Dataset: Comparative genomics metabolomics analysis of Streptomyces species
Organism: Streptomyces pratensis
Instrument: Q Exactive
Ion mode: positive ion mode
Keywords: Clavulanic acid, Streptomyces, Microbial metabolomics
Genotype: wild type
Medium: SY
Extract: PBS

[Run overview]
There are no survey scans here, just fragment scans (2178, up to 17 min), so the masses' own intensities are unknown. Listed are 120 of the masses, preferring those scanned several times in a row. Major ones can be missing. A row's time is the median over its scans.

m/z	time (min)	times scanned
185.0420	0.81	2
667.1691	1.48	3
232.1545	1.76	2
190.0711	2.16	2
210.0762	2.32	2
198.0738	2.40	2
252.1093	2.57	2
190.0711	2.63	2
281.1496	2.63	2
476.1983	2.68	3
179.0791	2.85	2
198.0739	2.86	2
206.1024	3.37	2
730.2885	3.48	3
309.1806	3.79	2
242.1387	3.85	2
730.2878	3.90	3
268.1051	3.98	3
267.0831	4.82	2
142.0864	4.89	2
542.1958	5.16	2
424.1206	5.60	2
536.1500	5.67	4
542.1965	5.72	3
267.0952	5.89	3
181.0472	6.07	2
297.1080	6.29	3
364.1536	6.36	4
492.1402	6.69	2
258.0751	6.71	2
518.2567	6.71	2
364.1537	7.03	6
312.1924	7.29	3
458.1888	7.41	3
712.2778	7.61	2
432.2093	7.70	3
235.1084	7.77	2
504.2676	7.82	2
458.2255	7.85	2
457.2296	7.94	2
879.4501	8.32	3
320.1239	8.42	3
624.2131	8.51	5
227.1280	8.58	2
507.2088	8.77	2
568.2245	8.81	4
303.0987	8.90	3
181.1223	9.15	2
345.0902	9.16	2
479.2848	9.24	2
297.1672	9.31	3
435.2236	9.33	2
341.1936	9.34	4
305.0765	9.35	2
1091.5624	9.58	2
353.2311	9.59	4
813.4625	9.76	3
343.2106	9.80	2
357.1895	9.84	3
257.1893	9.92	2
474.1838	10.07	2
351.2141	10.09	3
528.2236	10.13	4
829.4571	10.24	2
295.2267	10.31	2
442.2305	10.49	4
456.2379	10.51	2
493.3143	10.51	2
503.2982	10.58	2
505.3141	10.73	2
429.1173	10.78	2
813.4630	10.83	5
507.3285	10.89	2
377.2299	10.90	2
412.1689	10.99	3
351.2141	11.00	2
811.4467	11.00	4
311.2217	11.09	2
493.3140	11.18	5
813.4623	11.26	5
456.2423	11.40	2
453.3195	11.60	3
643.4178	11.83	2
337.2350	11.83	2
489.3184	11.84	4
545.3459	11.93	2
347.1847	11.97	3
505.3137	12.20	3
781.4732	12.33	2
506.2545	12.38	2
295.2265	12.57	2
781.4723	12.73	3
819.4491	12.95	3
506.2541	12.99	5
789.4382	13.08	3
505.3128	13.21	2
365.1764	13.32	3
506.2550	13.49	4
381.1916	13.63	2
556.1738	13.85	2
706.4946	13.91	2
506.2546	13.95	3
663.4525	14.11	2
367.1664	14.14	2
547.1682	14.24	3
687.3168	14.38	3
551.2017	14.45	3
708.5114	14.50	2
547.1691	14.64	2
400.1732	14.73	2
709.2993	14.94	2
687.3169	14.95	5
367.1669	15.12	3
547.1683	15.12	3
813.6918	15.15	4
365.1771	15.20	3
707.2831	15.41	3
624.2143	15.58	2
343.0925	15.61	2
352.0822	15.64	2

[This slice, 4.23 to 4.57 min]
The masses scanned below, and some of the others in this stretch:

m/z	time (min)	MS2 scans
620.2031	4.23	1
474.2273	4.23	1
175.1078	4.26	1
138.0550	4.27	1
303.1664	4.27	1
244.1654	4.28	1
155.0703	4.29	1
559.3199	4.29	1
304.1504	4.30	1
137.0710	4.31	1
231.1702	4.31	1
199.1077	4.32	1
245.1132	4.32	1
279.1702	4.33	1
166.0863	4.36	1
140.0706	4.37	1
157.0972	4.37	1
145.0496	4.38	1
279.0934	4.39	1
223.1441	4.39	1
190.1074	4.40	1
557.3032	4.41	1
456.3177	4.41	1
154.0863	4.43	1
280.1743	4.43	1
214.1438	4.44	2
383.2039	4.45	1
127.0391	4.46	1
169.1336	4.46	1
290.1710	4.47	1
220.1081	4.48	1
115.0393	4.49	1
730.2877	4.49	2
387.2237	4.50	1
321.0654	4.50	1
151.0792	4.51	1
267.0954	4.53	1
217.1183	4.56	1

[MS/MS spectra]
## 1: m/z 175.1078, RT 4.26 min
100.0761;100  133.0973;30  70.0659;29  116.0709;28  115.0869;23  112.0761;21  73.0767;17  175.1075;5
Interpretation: C7H15N2O3+; most likely C7H14N2O3 as [M+H]+. No structure assigned. Estimated probability 0.95. Class: Carboxylic acids and derivatives.
Structure candidates for C7H14N2O3 [M+H]+, most likely first:
0.09 N-Alpha-Acetyl-Ornithine, CC(=O)NC(CCCN)C(=O)O
0.05 2-(3-acetamidopropylamino)acetic acid, CC(=O)NCCCNCC(=O)O
0.04 CC(=O)NCCCN(O)C(C)=O
0.82 none of these
Peak formulas, by exact mass:
70.0659 C4H8N+ loss of C3H7NO3
73.0767 C3H9N2+ loss of C4H6O3
100.0761 C5H10NO+ loss of C2H5NO2
112.0761 C6H10NO+ loss of CH5NO2
115.0869 C5H11N2O+ loss of C2H4O2
116.0709 C5H10NO2+ loss of C2H5NO
133.0973 C5H13N2O2+ loss of C2H2O
175.1075 precursor

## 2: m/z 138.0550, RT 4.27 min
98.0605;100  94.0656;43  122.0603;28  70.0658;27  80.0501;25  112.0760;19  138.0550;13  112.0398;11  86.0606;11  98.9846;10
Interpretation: The ion is C7H8NO2+. Estimated probability 0.94.
Peak formulas, by exact mass:
80.0501 C5H6N+ loss of C2H2O2
94.0656 C6H8N+ loss of CO2
112.0398 C5H6NO2+ loss of C2H2
138.0550 precursor

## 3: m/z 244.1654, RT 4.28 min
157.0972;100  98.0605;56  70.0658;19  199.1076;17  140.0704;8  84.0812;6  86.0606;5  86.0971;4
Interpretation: Ion formula probably C11H22N3O3+. Estimated probability 0.64.
Peak formulas, by exact mass:
70.0658 C4H8N+ loss of C7H14N2O3
84.0812 C5H10N+ loss of C6H12N2O3
86.0606 C4H8NO+ loss of C7H14N2O2
86.0971 C5H12N+ loss of C6H10N2O3
98.0605 C5H8NO+ loss of C6H14N2O2
140.0704 C7H10NO2+ loss of C4H12N2O
157.0972 C7H13N2O2+ loss of C4H9NO
199.1076 C9H15N2O3+ loss of C2H7N

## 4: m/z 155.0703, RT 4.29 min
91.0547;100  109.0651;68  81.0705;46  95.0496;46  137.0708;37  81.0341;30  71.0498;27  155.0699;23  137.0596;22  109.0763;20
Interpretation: C8H11O3+; most likely C8H10O3 as [M+H]+. No structure assigned. Estimated probability 0.85.
Peak formulas, by exact mass:
71.0498 C4H7O+ loss of C4H4O2
81.0341 C5H5O+ loss of C3H6O2
81.0705 C6H9+ loss of C2H2O3
91.0547 C7H7+ loss of CH2O2 + H2O
95.0496 C6H7O+ loss of C2H4O2
109.0651 C7H9O+ loss of CH2O2
137.0596 C8H9O2+ loss of H2O
155.0699 precursor

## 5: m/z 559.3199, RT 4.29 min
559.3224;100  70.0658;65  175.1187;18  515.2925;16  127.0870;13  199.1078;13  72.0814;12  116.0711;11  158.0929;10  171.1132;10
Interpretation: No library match. Formula: undetermined. Small ions: 171.1132 C8H15N2O2+, 158.0929 C6H12N3O2+, 127.0870 C6H11N2O+, 116.0711 C5H10NO2+, 72.0814 C4H10N+, 70.0658 C4H8N+.

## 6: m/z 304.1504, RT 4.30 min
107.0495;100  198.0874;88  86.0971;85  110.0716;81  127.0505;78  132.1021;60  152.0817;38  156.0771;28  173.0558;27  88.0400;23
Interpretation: C12H22N3O6+; most likely C12H21N3O6 as [M+H]+. No structure assigned. Estimated probability 0.73.
Structure candidates for C12H21N3O6 [M+H]+, most likely first:
0.14 Gly-Asp-Ile, CCC(C)C(NC(=O)C(CC(=O)O)NC(=O)CN)C(=O)O
0.14 Asp-Gly-Ile, CCC(C)C(NC(=O)CNC(=O)C(N)CC(=O)O)C(=O)O
0.13 Asp-Gly-Leu, CC(C)CC(NC(=O)CNC(=O)C(N)CC(=O)O)C(=O)O
0.13 Gly-Asp-Leu, CC(C)CC(NC(=O)C(CC(=O)O)NC(=O)CN)C(=O)O
0.04 Asp-Leu-Gly, CC(C)CC(NC(=O)C(N)CC(=O)O)C(=O)NCC(=O)O
0.42 none of these
Peak formulas, by exact mass:
86.0971 C5H12N+
88.0400 C3H6NO2+
107.0495 C7H7O+ loss of C5H15N3O5
110.0716 C5H8N3+ loss of C7H14O6
127.0505 C5H7N2O2+ loss of C7H15NO4
132.1021 C6H14NO2+ loss of C6H8N2O4
152.0817 C7H10N3O+ loss of C5H12O5
156.0771 C6H10N3O2+ loss of C6H12O4
173.0558 C6H9N2O4+ loss of C6H13NO2
198.0874 C8H12N3O3+ loss of C4H10O3

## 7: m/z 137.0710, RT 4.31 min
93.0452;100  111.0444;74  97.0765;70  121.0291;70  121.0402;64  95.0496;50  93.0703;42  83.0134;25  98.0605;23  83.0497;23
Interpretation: The ion is C7H9N2O+. Estimated probability 0.99.
Peak formulas, by exact mass:
83.0497 C5H7O+ loss of C2H2N2
93.0452 C5H5N2+ loss of C2H4O
95.0496 C6H7O+ loss of CH2N2
98.0605 C5H8NO+ loss of C2HN
121.0402 C6H5N2O+ loss of CH4

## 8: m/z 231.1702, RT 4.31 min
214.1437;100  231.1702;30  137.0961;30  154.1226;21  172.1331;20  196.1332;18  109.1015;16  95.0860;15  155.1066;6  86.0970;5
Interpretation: The ion is C11H23N2O3+. Estimated probability 0.96.
Peak formulas, by exact mass:
86.0970 C5H12N+ loss of C6H11NO3
95.0860 C7H11+ loss of C4H12N2O3
109.1015 C8H13+ loss of C3H10N2O3
137.0961 C9H13O+
154.1226 C9H16NO+ loss of C2H7NO2
155.1066 C9H15O2+ loss of C2H8N2O
172.1331 C9H18NO2+ loss of C2H5NO
196.1332 C11H18NO2+ loss of H2O + NH3
214.1437 C11H20NO3+ loss of NH3
231.1702 precursor

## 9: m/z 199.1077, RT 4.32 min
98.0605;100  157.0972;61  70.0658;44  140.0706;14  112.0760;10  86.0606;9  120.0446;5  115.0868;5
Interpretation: The ion is C9H15N2O3+. Estimated probability 0.99.
Peak formulas, by exact mass:
70.0658 C4H8N+ loss of C5H7NO3
86.0606 C4H8NO+ loss of C5H7NO2
98.0605 C5H8NO+ loss of C4H7NO2
112.0760 C6H10NO+ loss of C3H5NO2
115.0868 C5H11N2O+ loss of C4H4O2
120.0446 C7H6NO+
140.0706 C7H10NO2+ loss of C2H5NO
157.0972 C7H13N2O2+ loss of C2H2O

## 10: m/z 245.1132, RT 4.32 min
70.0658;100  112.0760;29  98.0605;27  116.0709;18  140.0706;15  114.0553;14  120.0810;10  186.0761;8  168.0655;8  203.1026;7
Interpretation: C10H17N2O5+; most likely C10H16N2O5 as [M+H]+. No structure assigned. Estimated probability 0.94. Class: Carboxylic acids and derivatives.
Structure candidates for C10H16N2O5 [M+H]+, most likely first:
0.09 CC(=O)N1CCCC1C(=O)NC(CO)C(=O)O (in silico)
0.03 Prolylglutamic acid, O=C(O)CCC(NC(=O)C1CCCN1)C(=O)O
0.88 none of these
Peak formulas, by exact mass:
70.0658 C4H8N+ loss of C6H9NO5
98.0605 C5H8NO+ loss of C5H9NO4
112.0760 C6H10NO+ loss of C4H7NO4
114.0553 C5H8NO2+ loss of C5H9NO3
116.0709 C5H10NO2+ loss of C5H7NO3
120.0810 C8H10N+ loss of C2H7NO5
140.0706 C7H10NO2+ loss of C3H7NO3
168.0655 C8H10NO3+ loss of C2H7NO2
186.0761 C8H12NO4+ loss of C2H5NO
203.1026 C8H15N2O4+ loss of C2H2O

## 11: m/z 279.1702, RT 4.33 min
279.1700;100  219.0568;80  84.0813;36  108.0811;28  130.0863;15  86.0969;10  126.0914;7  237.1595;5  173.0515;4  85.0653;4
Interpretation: Ion formula probably C15H23N2O3+. This spectrum alone may not be enough to confirm it. Estimated probability 0.74.
Peak formulas, by exact mass:
84.0813 C5H10N+ loss of C10H13NO3
85.0653 C5H9O+ loss of C10H14N2O2
86.0969 C5H12N+ loss of C10H11NO3
108.0811 C7H10N+ loss of C8H13NO3
126.0914 C7H12NO+ loss of C8H11NO2
130.0863 C6H12NO2+ loss of C9H11NO
237.1595 C13H21N2O2+ loss of C2H2O
279.1700 precursor

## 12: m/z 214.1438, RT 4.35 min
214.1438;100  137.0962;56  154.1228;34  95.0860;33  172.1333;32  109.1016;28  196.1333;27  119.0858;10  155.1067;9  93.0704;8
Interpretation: The ion is C11H20NO3+. Estimated probability 0.98.
Peak formulas, by exact mass:
93.0704 C7H9+ loss of C4H11NO3
95.0860 C7H11+ loss of C4H9NO3
109.1016 C8H13+ loss of C3H7NO3
119.0858 C9H11+
137.0962 C9H13O+ loss of C2H7NO2
154.1228 C9H16NO+ loss of C2H4O2
155.1067 C9H15O2+ loss of C2H5NO
172.1333 C9H18NO2+ loss of C2H2O
196.1333 C11H18NO2+ loss of H2O
214.1438 precursor

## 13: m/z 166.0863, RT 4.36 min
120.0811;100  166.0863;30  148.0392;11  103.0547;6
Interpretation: The ion is C9H12NO2+. Estimated probability 1.00.
Peak formulas, by exact mass:
103.0547 C8H7+ loss of CH5NO2
120.0811 C8H10N+ loss of CH2O2
166.0863 precursor

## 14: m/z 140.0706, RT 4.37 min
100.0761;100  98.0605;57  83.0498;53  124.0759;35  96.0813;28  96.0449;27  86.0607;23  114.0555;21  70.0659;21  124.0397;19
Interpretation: The ion is C7H10NO2+. Estimated probability 0.99.
Peak formulas, by exact mass:
70.0659 C4H8N+ loss of C3H2O2
83.0498 C5H7O+ loss of C2H3NO
86.0607 C4H8NO+ loss of C3H2O
96.0449 C5H6NO+ loss of C2H4O
96.0813 C6H10N+ loss of CO2
98.0605 C5H8NO+ loss of C2H2O
114.0555 C5H8NO2+ loss of C2H2
124.0397 C6H6NO2+ loss of CH4

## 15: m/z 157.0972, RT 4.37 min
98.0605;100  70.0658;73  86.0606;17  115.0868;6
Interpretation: The ion is C7H13N2O2+. Estimated probability 0.99.
Peak formulas, by exact mass:
70.0658 C4H8N+ loss of C3H5NO2
86.0606 C4H8NO+ loss of C3H5NO
98.0605 C5H8NO+ loss of C2H5NO
115.0868 C5H11N2O+ loss of C2H2O

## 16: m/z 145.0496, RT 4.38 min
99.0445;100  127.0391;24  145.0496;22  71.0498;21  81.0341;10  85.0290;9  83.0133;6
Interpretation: The ion is C6H9O4+. Estimated probability 1.00.
Peak formulas, by exact mass:
71.0498 C4H7O+ loss of C2H2O3
81.0341 C5H5O+ loss of CH2O2 + H2O
83.0133 C4H3O2+ loss of C2H6O2
85.0290 C4H5O2+ loss of C2H4O2
99.0445 C5H7O2+ loss of CH2O2
127.0391 C6H7O3+ loss of H2O
145.0496 precursor

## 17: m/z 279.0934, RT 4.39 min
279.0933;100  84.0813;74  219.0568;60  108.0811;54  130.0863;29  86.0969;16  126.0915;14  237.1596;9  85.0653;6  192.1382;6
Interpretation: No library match. Formula: undetermined. Small ions: 130.0863 C6H12NO2+, 126.0915 C7H12NO+, 86.0969 C5H12N+, 84.0813 C5H10N+.

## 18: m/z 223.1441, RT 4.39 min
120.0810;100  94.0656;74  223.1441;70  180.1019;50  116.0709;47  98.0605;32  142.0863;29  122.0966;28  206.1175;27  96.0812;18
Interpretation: The ion is C12H19N2O2+. Estimated probability 0.96.
Peak formulas, by exact mass:
94.0656 C6H8N+ loss of C6H11NO2
96.0812 C6H10N+ loss of C6H9NO2
98.0605 C5H8NO+ loss of C7H11NO
116.0709 C5H10NO2+ loss of C7H9N
120.0810 C8H10N+ loss of C4H9NO2
122.0966 C8H12N+ loss of C4H7NO2
142.0863 C7H12NO2+ loss of C5H7N
180.1019 C10H14NO2+ loss of C2H5N
206.1175 C12H16NO2+ loss of NH3
223.1441 precursor

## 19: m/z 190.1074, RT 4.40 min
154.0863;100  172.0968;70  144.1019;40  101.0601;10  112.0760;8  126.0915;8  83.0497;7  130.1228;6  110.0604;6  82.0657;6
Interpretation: Level 3: related to the [M+H]+ ion of Afegostat, OCC1CNCC(O)C1O, with +C2H2O (+42.0106 Da). (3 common, 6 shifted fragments) So [M+H]+ of C8H15NO4. The scaffold is a hypothesis.
Peak formulas, by exact mass:
82.0657 C5H8N+ loss of C3H8O4
83.0497 C5H7O+ loss of C3H9NO3
101.0601 C5H9O2+ loss of C3H7NO2
110.0604 C6H8NO+
112.0760 C6H10NO+ loss of C2H6O3
126.0915 C7H12NO+ loss of CH2O2 + H2O
154.0863 C8H12NO2+ loss of 2 H2O
172.0968 C8H14NO3+ loss of H2O

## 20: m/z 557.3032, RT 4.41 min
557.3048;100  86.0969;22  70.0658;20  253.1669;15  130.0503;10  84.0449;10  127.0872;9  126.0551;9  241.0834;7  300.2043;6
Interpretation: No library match. Formula: undetermined. Small ions: 130.0503 C5H8NO3+, 127.0872 C6H11N2O+, 126.0551 C6H8NO2+, 86.0969 C5H12N+, 84.0449 C4H6NO+, 70.0658 C4H8N+.

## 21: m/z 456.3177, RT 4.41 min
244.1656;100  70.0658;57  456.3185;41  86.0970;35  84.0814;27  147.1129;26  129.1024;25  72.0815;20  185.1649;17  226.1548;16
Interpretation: The ion is C22H42N5O5+. Estimated probability 1.00. Class: Polypeptides.
Peak formulas, by exact mass:
70.0658 C4H8N+
72.0815 C4H10N+
84.0814 C5H10N+
86.0970 C5H12N+
129.1024 C6H13N2O+
147.1129 C6H15N2O2+
185.1649 C10H21N2O+
226.1548 C11H20N3O2+
244.1656 C11H22N3O3+
456.3185 precursor

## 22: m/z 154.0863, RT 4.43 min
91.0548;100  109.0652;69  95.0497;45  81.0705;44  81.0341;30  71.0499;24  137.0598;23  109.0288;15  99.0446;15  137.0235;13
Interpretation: The ion is C8H12NO2+. Estimated probability 1.00.
Peak formulas, by exact mass:
71.0499 C4H7O+ loss of C4H5NO
81.0341 C5H5O+ loss of C3H7NO
81.0705 C6H9+ loss of C2H3NO2
91.0548 C7H7+ loss of CH5NO2
95.0497 C6H7O+ loss of C2H5NO
99.0446 C5H7O2+ loss of C3H5N
109.0288 C6H5O2+ loss of C2H7N
109.0652 C7H9O+ loss of CH3NO
137.0598 C8H9O2+ loss of NH3

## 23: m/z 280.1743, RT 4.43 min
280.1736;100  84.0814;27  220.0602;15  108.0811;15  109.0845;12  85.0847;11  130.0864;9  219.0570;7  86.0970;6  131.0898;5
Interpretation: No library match. Formula: undetermined. Small ions: 130.0864 C6H12NO2+, 108.0811 C7H10N+, 86.0970 C5H12N+, 84.0814 C5H10N+.

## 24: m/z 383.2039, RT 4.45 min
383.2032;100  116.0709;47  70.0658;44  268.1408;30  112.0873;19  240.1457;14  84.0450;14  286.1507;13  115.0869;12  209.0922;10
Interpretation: C16H27N6O5+; most likely C16H26N6O5 as [M+H]+. No structure assigned. Estimated probability 0.78.
Structure candidates for C16H26N6O5 [M+H]+, most likely first:
0.15 N=C(N)NCCCC(NC(=O)C1CCC(=O)N1)C(=O)N1CCCC1C(=O)O (in silico)
0.85 none of these
Peak formulas, by exact mass:
70.0658 C4H8N+
84.0450 C4H6NO+
112.0873 C5H10N3+
115.0869 C5H11N2O+
116.0709 C5H10NO2+
209.0922 C10H13N2O3+ loss of C6H14N4O2
240.1457 C10H18N5O2+ loss of C6H9NO3
268.1408 C11H18N5O3+ loss of C5H9NO2
286.1507 C11H20N5O4+ loss of C5H7NO
383.2032 precursor

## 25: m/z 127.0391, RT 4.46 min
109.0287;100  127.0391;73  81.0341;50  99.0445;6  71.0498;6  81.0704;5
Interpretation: The ion is C6H7O3+. Estimated probability 1.00.
Peak formulas, by exact mass:
71.0498 C4H7O+ loss of C2O2
81.0341 C5H5O+ loss of CH2O2
99.0445 C5H7O2+ loss of CO
109.0287 C6H5O2+ loss of H2O
127.0391 precursor

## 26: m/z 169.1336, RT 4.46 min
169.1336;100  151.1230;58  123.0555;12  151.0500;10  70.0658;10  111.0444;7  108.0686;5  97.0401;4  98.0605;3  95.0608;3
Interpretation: C9H17N2O+; most likely C9H16N2O as [M+H]+. No structure assigned. Estimated probability 0.81.
Structure candidates for C9H16N2O [M+H]+, most likely first:
0.36 (2-pentyl-1H-imidazol-5-yl)methanol, CCCCCc1ncc(CO)[nH]1
0.06 2-(2-butyl-1H-imidazol-5-yl)ethanol, CCCCc1ncc(CCO)[nH]1
0.04 (2-butyl-5-methyl-1H-imidazol-4-yl)methanol, CCCCc1nc(CO)c(C)[nH]1
0.03 1-(2-butyl-1H-imidazol-5-yl)ethanol, CCCCc1ncc(C(C)O)[nH]1
0.51 none of these
Peak formulas, by exact mass:
70.0658 C4H8N+ loss of C5H9NO
95.0608 C5H7N2+ loss of C4H10O
97.0401 C4H5N2O+ loss of C5H12
98.0605 C5H8NO+ loss of C4H9N
151.1230 C9H15N2+ loss of H2O
169.1336 precursor

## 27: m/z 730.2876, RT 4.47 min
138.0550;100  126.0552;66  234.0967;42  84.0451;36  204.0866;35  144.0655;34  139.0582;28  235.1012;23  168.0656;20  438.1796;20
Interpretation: C28H48N3O19+; most likely C28H47N3O19 as [M+H]+. No structure assigned. Estimated probability 0.86. Class: Organooxygen compounds.
Peak formulas, by exact mass:
84.0451 C4H6NO+
126.0552 C6H8NO2+
138.0550 C7H8NO2+
144.0655 C6H10NO3+
168.0656 C8H10NO3+
204.0866 C8H14NO5+
234.0967 C9H16NO6+

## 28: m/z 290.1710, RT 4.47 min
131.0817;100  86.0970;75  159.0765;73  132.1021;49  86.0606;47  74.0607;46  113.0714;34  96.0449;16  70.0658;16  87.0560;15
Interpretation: C12H24N3O5+; most likely C12H23N3O5 as [M+H]+. No structure assigned. Estimated probability 0.98. Class: Carboxylic acids and derivatives.
Structure candidates for C12H23N3O5 [M+H]+, most likely first:
0.12 Gly-Thr-Leu, CC(C)CC(NC(=O)C(NC(=O)CN)C(C)O)C(=O)O
0.03 Ser-Ala-Leu, CC(C)CC(NC(=O)C(C)NC(=O)C(N)CO)C(=O)O
0.85 none of these
Peak formulas, by exact mass:
70.0658 C4H8N+
74.0607 C3H8NO+
86.0606 C4H8NO+
86.0970 C5H12N+
87.0560 C3H7N2O+
96.0449 C5H6NO+ loss of C7H18N2O4
113.0714 C5H9N2O+ loss of C7H15NO4
131.0817 C5H11N2O2+ loss of C7H13NO3
132.1021 C6H14NO2+ loss of C6H10N2O3
159.0765 C6H11N2O3+ loss of C6H13NO2

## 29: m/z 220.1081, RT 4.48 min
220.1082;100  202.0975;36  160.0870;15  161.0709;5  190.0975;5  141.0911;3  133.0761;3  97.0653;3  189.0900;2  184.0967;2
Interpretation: [M+H]+ of C11H13N3O2; best candidate, uncertain: N-[2-(2-hydroxyethyl)-3H-benzimidazol-5-yl]acetamide, CC(=O)Nc1ccc2nc(CCO)[nH]c2c1. Estimated probability 0.62.
Structure candidates for C11H13N3O2 [M+H]+, most likely first:
0.62 N-[2-(2-hydroxyethyl)-3H-benzimidazol-5-yl]acetamide, CC(=O)Nc1ccc2nc(CCO)[nH]c2c1
0.38 none of these
Peak formulas, by exact mass:
97.0653 C6H9O+ loss of C5H5N3O
133.0761 C8H9N2+ loss of C3H5NO2
160.0870 C9H10N3+ loss of C2H4O2
161.0709 C9H9N2O+ loss of C2H5NO
190.0975 C10H12N3O+ loss of CH2O
202.0975 C11H12N3O+ loss of H2O
220.1082 precursor

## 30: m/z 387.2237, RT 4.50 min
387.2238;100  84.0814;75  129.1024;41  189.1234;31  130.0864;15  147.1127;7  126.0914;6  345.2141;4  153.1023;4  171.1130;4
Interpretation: Ion formula probably C17H31N4O6+. Estimated probability 0.73. Class: Carboxylic acids and derivatives.
Peak formulas, by exact mass:
84.0814 C5H10N+
126.0914 C7H12NO+
129.1024 C6H13N2O+
130.0864 C6H12NO2+
147.1127 C6H15N2O2+
153.1023 C8H13N2O+
171.1130 C8H15N2O2+
189.1234 C8H17N2O3+ loss of C9H14N2O3
345.2141 C15H29N4O5+ loss of C2H2O
387.2238 precursor

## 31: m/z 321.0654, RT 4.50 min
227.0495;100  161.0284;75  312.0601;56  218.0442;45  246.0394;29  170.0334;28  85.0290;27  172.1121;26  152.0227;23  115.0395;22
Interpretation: Reads as calcium adduct ion (CaC15H16NO3Na+). Estimated probability 0.56.

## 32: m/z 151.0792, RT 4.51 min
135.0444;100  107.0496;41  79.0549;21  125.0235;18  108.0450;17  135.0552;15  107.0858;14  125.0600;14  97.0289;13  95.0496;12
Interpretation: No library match. Formula: undetermined.

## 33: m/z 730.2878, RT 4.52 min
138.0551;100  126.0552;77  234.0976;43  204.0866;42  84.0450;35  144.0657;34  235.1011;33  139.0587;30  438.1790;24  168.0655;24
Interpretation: C28H48N3O19+; most likely C28H47N3O19 as [M+H]+. No structure assigned. Estimated probability 0.86. Class: Organooxygen compounds.
Peak formulas, by exact mass:
84.0450 C4H6NO+
126.0552 C6H8NO2+
138.0551 C7H8NO2+
144.0657 C6H10NO3+
168.0655 C8H10NO3+
204.0866 C8H14NO5+
234.0976 C9H16NO6+

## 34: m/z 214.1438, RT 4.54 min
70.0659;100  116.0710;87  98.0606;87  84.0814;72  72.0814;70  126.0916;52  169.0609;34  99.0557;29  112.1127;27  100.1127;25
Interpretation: C11H20NO3+; most likely C11H19NO3 as [M+H]+. No structure assigned. Estimated probability 0.84.
Peak formulas, by exact mass:
70.0659 C4H8N+ loss of C7H12O3
72.0814 C4H10N+ loss of C7H10O3
84.0814 C5H10N+ loss of C6H10O3
98.0606 C5H8NO+ loss of C6H12O2
100.1127 C6H14N+ loss of C5H6O3
112.1127 C7H14N+ loss of C4H6O3
116.0710 C5H10NO2+ loss of C6H10O
126.0916 C7H12NO+ loss of C4H8O2

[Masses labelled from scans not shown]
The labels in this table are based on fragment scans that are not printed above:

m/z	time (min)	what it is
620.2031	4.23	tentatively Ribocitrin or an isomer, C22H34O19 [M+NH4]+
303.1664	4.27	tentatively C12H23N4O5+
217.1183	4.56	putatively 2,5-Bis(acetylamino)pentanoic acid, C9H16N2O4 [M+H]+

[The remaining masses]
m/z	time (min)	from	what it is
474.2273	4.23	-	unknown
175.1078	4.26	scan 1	probably C7H14N2O3 [M+H]+
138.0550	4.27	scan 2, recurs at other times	C7H8NO2+ (perhaps background, or a peak's tail)
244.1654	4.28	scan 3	tentatively C11H22N3O3+
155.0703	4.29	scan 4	probably C8H10O3 [M+H]+
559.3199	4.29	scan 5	unknown
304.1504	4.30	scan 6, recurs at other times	probably C12H21N3O6 [M+H]+ (perhaps background, or a peak's tail)
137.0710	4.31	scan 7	C7H9N2O+
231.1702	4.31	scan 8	C11H23N2O3+
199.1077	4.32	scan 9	C9H15N2O3+
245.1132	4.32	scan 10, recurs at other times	probably C10H16N2O5 [M+H]+ (perhaps background, or a peak's tail)
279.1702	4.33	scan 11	tentatively C15H23N2O3+
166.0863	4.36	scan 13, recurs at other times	C9H12NO2+ (perhaps background, or a peak's tail)
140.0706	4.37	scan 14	C7H10NO2+
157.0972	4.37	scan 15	C7H13N2O2+
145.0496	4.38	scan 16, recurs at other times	C6H9O4+ (perhaps background, or a peak's tail)
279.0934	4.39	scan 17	unknown
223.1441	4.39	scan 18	C12H19N2O2+
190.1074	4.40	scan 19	probably C8H15NO4 [M+H]+
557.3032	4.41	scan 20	unknown
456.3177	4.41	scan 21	C22H42N5O5+
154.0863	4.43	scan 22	C8H12NO2+
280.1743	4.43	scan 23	unknown
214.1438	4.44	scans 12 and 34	probably C11H19NO3 [M+H]+
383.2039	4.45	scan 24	probably C16H26N6O5 [M+H]+
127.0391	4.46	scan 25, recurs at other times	C6H7O3+ (perhaps background, or a peak's tail)
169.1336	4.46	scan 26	probably C9H16N2O [M+H]+
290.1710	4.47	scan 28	probably C12H23N3O5 [M+H]+
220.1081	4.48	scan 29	tentatively N-[2-(2-hydroxyethyl)-3H-benzimidazol-5-yl]acetamide, C11H13N3O2 [M+H]+
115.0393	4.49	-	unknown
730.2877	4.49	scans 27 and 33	probably C28H47N3O19 [M+H]+
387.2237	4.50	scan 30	tentatively C17H31N4O6+
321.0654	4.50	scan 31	probably a calcium adduct ion
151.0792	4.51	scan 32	unknown
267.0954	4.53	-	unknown